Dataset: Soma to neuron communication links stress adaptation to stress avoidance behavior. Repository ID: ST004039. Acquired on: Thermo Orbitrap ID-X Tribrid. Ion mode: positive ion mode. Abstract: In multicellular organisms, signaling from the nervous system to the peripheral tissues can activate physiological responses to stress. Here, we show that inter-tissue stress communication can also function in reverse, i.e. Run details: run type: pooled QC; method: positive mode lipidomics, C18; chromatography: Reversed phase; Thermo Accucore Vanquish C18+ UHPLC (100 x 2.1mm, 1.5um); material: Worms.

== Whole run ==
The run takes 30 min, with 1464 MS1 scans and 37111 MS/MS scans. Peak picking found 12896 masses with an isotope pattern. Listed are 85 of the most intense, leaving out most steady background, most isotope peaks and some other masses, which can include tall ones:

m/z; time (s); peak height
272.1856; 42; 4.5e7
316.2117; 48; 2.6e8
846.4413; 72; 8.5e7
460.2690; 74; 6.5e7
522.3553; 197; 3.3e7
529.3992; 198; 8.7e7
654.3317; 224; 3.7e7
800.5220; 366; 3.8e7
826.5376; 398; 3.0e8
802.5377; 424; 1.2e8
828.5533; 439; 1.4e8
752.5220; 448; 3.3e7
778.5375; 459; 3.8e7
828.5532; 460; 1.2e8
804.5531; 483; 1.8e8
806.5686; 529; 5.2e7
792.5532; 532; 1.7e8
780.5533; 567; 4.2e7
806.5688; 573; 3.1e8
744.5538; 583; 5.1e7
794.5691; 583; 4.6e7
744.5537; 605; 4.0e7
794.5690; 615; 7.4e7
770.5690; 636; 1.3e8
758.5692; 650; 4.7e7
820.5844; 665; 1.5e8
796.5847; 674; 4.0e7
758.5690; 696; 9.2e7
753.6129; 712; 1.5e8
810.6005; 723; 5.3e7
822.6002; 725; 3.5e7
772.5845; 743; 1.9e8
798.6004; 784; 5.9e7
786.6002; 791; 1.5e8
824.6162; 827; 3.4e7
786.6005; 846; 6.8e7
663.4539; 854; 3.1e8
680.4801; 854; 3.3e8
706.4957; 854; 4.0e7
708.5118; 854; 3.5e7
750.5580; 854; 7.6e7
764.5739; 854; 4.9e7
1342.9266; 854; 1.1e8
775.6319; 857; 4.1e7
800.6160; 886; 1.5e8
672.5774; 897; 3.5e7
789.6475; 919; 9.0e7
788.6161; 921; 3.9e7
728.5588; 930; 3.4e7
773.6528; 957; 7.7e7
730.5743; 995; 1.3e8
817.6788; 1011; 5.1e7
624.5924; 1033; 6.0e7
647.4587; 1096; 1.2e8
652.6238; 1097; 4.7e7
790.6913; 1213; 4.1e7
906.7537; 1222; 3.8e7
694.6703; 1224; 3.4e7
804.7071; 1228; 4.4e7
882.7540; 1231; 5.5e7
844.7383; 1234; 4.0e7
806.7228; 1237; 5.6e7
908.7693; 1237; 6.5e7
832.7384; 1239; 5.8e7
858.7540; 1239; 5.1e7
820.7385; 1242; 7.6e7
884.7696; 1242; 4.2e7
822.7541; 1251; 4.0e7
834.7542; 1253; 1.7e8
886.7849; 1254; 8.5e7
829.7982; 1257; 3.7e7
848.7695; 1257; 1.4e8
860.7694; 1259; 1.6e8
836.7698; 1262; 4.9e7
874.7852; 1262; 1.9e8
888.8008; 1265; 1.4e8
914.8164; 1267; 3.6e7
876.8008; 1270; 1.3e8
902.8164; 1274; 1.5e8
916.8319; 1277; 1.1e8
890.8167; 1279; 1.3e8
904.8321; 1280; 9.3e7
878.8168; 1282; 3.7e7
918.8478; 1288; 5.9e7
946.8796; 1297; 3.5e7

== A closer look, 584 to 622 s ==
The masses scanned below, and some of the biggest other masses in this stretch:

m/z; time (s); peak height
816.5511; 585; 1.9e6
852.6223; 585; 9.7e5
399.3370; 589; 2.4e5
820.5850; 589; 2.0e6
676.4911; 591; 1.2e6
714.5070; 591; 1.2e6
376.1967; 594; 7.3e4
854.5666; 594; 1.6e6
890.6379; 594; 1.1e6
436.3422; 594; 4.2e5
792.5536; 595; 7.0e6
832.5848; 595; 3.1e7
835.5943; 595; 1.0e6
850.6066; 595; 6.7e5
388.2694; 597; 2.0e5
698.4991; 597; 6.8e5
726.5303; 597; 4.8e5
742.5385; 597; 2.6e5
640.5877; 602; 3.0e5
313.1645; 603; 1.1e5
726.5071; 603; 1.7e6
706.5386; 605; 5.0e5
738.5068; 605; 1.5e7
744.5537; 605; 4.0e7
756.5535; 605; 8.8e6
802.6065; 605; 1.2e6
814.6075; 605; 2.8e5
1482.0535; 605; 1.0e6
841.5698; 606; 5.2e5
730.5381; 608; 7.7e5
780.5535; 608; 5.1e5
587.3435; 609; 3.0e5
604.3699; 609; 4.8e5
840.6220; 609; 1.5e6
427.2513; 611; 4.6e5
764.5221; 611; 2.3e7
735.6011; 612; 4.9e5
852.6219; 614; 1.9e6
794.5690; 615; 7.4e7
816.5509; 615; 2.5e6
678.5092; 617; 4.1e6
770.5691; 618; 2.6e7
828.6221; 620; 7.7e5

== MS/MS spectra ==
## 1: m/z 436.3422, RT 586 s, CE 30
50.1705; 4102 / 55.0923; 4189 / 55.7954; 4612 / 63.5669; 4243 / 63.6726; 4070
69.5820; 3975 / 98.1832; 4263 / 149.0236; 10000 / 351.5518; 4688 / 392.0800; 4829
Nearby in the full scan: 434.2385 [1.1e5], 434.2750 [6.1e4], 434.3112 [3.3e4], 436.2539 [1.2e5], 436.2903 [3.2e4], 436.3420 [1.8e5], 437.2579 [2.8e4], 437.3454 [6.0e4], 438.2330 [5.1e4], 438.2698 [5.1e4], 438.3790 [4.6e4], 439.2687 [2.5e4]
Ion formula C26H46NO4+; adduct and structure open. A better scan would help confirm this. Some main peaks are unassigned, so the spectrum may be mixed.

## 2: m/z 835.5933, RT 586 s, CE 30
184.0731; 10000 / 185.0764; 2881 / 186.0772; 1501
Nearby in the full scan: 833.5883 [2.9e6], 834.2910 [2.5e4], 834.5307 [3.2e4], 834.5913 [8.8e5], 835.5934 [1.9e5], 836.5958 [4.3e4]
Best ion formula, uncertain: C47H84N2O8P+. Another ion of the same compound would help confirm this. (p = 0.78).
Peaks:
- 184.0731: C5H15NO4P+

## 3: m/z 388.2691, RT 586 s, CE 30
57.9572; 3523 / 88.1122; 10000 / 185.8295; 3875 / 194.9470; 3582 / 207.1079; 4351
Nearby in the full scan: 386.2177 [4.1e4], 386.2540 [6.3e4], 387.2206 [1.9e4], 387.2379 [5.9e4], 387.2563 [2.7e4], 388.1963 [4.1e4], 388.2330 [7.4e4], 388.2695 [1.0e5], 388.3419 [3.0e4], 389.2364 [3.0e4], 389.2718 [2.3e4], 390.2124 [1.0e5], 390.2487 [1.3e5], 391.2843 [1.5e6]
Best ion formula, uncertain: C20H38NO6+. A better scan would help confirm this. Some main peaks are unassigned, so the spectrum may be mixed. The spectrum may be mixed.

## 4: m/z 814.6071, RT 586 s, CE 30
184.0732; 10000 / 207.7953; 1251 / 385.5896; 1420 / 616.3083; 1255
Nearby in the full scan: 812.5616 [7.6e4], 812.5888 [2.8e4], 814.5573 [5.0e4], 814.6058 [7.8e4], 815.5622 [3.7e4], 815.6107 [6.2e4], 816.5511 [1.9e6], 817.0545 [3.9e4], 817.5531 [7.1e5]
Best ion formula, uncertain: C44H85N3O8P+. Another ion of the same compound would help confirm this. (p = 0.60).
Peaks:
- 184.0732: C5H15NO4P+

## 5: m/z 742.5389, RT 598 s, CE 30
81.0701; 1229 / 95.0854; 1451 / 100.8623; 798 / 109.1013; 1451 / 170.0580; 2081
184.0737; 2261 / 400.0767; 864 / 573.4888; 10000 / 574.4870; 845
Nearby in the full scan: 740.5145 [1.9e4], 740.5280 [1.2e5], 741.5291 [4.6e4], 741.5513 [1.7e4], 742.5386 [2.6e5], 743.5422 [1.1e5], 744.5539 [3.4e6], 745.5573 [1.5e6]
Likely formula C41H76NO8P ([M+H]+, ion C41H77NO8P+). (p = 0.95). Likely class: Glycerophospholipids.
Peaks:
- 573.4888: C40H63NO+•
- 184.0737: C5H15NO4P+
- 170.0580: C4H13NO4P+
- 109.1013: C8H13+
- 95.0854: C7H11+
- 81.0701: C6H9+

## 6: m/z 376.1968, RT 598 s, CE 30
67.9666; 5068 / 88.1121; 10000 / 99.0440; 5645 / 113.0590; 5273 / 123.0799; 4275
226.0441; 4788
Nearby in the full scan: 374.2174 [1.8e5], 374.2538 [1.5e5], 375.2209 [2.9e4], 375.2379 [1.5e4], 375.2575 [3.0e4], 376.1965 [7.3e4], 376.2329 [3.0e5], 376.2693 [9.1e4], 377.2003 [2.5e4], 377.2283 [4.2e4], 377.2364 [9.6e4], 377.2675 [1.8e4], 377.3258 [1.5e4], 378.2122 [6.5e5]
Best ion formula, uncertain: C17H30NO8+. (p = 0.53) The spectrum may be mixed.
Peaks:
- 123.0799: C8H11O+
- 113.0590: C6H9O2+
- 99.0440: C5H7O2+
- 88.1121: C5H14N+

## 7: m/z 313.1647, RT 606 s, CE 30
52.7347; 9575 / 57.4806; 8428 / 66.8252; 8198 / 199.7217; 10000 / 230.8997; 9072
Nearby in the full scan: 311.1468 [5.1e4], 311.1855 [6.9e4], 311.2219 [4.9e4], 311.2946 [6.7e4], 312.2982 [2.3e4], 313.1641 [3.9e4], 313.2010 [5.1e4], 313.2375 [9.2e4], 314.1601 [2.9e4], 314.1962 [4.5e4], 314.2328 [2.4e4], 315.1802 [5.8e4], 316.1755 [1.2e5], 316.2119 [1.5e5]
Best ion formula, uncertain: C16H25O6+. Another ion of the same compound would help confirm this. Some main peaks are unassigned, so the spectrum may be mixed. The spectrum may be mixed.

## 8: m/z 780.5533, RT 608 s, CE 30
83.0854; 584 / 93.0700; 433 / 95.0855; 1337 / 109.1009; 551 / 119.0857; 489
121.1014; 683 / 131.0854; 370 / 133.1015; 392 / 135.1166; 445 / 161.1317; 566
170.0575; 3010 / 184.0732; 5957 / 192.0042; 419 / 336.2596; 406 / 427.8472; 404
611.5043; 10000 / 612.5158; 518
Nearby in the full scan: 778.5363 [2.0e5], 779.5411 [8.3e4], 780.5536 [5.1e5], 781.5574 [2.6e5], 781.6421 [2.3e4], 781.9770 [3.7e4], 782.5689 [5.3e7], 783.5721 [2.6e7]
phosphatidylcholine; PC 36:5; C44H78NO8P; [M+H]+. Sum composition; the individual chains are not resolved.
Peaks:
- 184.0732: C5H15NO4P+
- 170.0575: C4H13NO4P+
- 161.1317: C12H17+
- 135.1166: C10H15+
- 121.1014: C9H13+
- 119.0857: C9H11+
- 109.1009: C8H13+
- 95.0855: C7H11+
- 93.0700: C7H9+
- 83.0854: C6H11+

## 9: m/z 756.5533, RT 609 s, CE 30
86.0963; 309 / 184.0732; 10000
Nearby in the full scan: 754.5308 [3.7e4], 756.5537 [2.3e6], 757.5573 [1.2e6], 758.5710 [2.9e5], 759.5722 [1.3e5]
Likely formula C42H78NO8P ([M+H]+, ion C42H79NO8P+). (p = 0.98). Likely class: Glycerophospholipids.
Peaks:
- 184.0732: C5H15NO4P+

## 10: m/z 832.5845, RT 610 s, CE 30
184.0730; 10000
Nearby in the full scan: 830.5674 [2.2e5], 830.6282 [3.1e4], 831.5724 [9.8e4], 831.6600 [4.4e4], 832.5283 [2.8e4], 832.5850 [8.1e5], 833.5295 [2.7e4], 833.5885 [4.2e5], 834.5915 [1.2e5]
Likely formula C48H82NO8P ([M+H]+, ion C48H83NO8P+). (p = 0.93). Likely class: Glycerophospholipids.
Peaks:
- 184.0730: C5H15NO4P+

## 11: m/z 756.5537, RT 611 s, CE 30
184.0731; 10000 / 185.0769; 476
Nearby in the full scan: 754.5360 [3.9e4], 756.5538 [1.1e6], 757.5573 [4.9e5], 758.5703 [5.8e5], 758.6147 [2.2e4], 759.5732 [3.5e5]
Level 3: PC 34:3 | C42H78NO8P | [M+H]+. Sum composition; the individual chains are not resolved.
Peaks:
- 184.0731: C5H15NO4P+

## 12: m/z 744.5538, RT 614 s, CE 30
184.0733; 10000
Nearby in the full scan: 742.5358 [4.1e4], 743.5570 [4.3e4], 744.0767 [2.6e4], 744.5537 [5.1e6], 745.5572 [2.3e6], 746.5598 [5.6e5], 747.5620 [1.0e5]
Likely formula C41H78NO8P ([M+H]+, ion C41H79NO8P+). (p = 1.00). Likely class: Glycerophospholipids.
Peaks:
- 184.0733: C5H15NO4P+

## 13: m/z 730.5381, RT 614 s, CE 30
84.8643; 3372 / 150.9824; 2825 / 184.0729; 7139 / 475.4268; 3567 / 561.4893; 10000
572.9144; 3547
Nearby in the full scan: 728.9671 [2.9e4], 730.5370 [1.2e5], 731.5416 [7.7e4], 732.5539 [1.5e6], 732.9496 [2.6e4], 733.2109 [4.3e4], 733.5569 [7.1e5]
Lipid: PC 32:2 (C40H76NO8P, [M+H]+). Sum composition; the individual chains are not resolved.
Peaks:
- 561.4893: C39H63NO+•
- 475.4268: C28H60O3P+
- 184.0729: C5H15NO4P+

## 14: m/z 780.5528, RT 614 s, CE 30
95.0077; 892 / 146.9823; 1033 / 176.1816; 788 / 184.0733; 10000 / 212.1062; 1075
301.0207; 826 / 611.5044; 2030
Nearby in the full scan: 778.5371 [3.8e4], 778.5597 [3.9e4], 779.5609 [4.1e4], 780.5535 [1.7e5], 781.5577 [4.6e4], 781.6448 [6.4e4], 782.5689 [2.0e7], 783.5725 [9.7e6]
Ion formula C42H80NNaO8P+; adduct and structure open. (p = 0.90). Likely class: Glycerophospholipids. Another ion of the same compound would help confirm this.
Peaks:
- 212.1062: C14H14NO+
- 146.9823: C2H5NaO4P+

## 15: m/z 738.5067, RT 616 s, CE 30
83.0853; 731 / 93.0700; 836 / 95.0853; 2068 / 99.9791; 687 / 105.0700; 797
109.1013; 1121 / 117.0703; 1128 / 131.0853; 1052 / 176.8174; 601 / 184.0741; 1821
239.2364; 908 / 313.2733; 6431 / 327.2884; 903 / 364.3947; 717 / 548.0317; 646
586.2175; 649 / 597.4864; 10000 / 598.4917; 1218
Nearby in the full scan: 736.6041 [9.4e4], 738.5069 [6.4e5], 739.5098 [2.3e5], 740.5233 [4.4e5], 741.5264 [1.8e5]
Ion formula C41H73NO8P+; adduct and structure open. (p = 0.99). Likely class: Glycerophospholipids.
Peaks:
- 597.4864: C39H65O4+ loss of C2H8NO4P
- 327.2884: C20H39O3+
- 313.2733: C19H37O3+
- 239.2364: C16H31O+
- 131.0853: C10H11+
- 117.0703: C9H9+
- 109.1013: C8H13+
- 105.0700: C8H9+
- 95.0853: C7H11+
- 93.0700: C7H9+
- 83.0853: C6H11+

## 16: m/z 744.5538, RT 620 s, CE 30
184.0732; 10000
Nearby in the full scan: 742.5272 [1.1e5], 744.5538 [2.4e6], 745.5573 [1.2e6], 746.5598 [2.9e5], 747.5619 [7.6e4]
Likely formula C41H78NO8P ([M+H]+, ion C41H79NO8P+). (p = 1.00). Likely class: Glycerophospholipids.
Peaks:
- 184.0732: C5H15NO4P+

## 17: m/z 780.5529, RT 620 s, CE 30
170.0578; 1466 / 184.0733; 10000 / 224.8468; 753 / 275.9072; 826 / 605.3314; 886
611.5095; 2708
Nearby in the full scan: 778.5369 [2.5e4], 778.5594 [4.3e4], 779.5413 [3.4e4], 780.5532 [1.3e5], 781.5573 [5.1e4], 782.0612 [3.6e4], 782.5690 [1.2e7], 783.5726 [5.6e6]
Ion formula C42H80NNaO8P+; adduct and structure open. (p = 0.90) Likely class: Glycerophospholipids. Another ion of the same compound would help confirm this.

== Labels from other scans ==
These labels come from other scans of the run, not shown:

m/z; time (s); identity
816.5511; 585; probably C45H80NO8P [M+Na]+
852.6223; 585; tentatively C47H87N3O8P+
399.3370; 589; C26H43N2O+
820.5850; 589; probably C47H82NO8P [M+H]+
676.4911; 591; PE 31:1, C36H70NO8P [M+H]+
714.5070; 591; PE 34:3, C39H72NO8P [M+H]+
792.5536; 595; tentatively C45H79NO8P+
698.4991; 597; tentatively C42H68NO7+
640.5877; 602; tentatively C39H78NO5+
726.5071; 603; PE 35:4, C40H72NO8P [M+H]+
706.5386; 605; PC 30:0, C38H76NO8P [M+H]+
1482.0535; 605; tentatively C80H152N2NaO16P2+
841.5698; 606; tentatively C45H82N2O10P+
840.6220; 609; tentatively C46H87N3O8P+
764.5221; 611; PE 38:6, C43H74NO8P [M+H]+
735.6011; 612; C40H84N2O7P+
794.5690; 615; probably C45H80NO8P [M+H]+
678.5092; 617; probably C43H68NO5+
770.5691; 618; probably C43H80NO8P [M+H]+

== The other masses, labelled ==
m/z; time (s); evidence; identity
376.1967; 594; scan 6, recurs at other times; tentatively C17H30NO8+ (the spectrum may be mixed) (perhaps background, or a peak's tail)
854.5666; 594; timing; probably [M+Na]+ of the molecule that gives 832.5848 (C48H82NO8P)
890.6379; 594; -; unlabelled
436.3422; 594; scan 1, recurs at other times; probably C26H46NO4+ (the spectrum may be mixed) (perhaps background, or a peak's tail)
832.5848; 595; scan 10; probably C48H82NO8P [M+H]+
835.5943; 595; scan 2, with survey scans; probably an isotope peak of 832.5848, and not the ion that its scan alone suggests
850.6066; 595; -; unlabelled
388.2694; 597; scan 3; tentatively C20H38NO6+ (the spectrum may be mixed)
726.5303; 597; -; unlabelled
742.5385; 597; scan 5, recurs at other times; probably C41H76NO8P [M+H]+ (perhaps background, or a peak's tail)
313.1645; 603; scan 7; tentatively C16H25O6+ (the spectrum may be mixed)
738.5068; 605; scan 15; C41H73NO8P+
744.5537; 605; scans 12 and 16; probably C41H78NO8P [M+H]+
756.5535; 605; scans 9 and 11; PC 34:3, C42H78NO8P [M+H]+
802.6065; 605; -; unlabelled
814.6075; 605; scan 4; tentatively C44H85N3O8P+
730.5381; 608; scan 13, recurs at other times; PC 32:2, C40H76NO8P [M+H]+ (perhaps background, or a peak's tail)
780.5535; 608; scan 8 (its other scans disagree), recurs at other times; PC 36:5, C44H78NO8P [M+H]+ (perhaps background, or a peak's tail)
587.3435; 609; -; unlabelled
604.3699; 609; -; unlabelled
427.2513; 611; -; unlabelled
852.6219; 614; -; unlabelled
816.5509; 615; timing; probably [M+Na]+ of the molecule that gives 794.5690 (C45H80NO8P)
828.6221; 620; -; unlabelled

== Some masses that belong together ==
- At 595 s, 2 masses probably come from one molecule, C48H82NO8P: 832.5848 [M+H]+ and 854.5666 [M+Na]+.
- At 615 s, 2 masses probably come from one molecule, C45H80NO8P: 794.5690 [M+H]+ and 816.5509 [M+Na]+.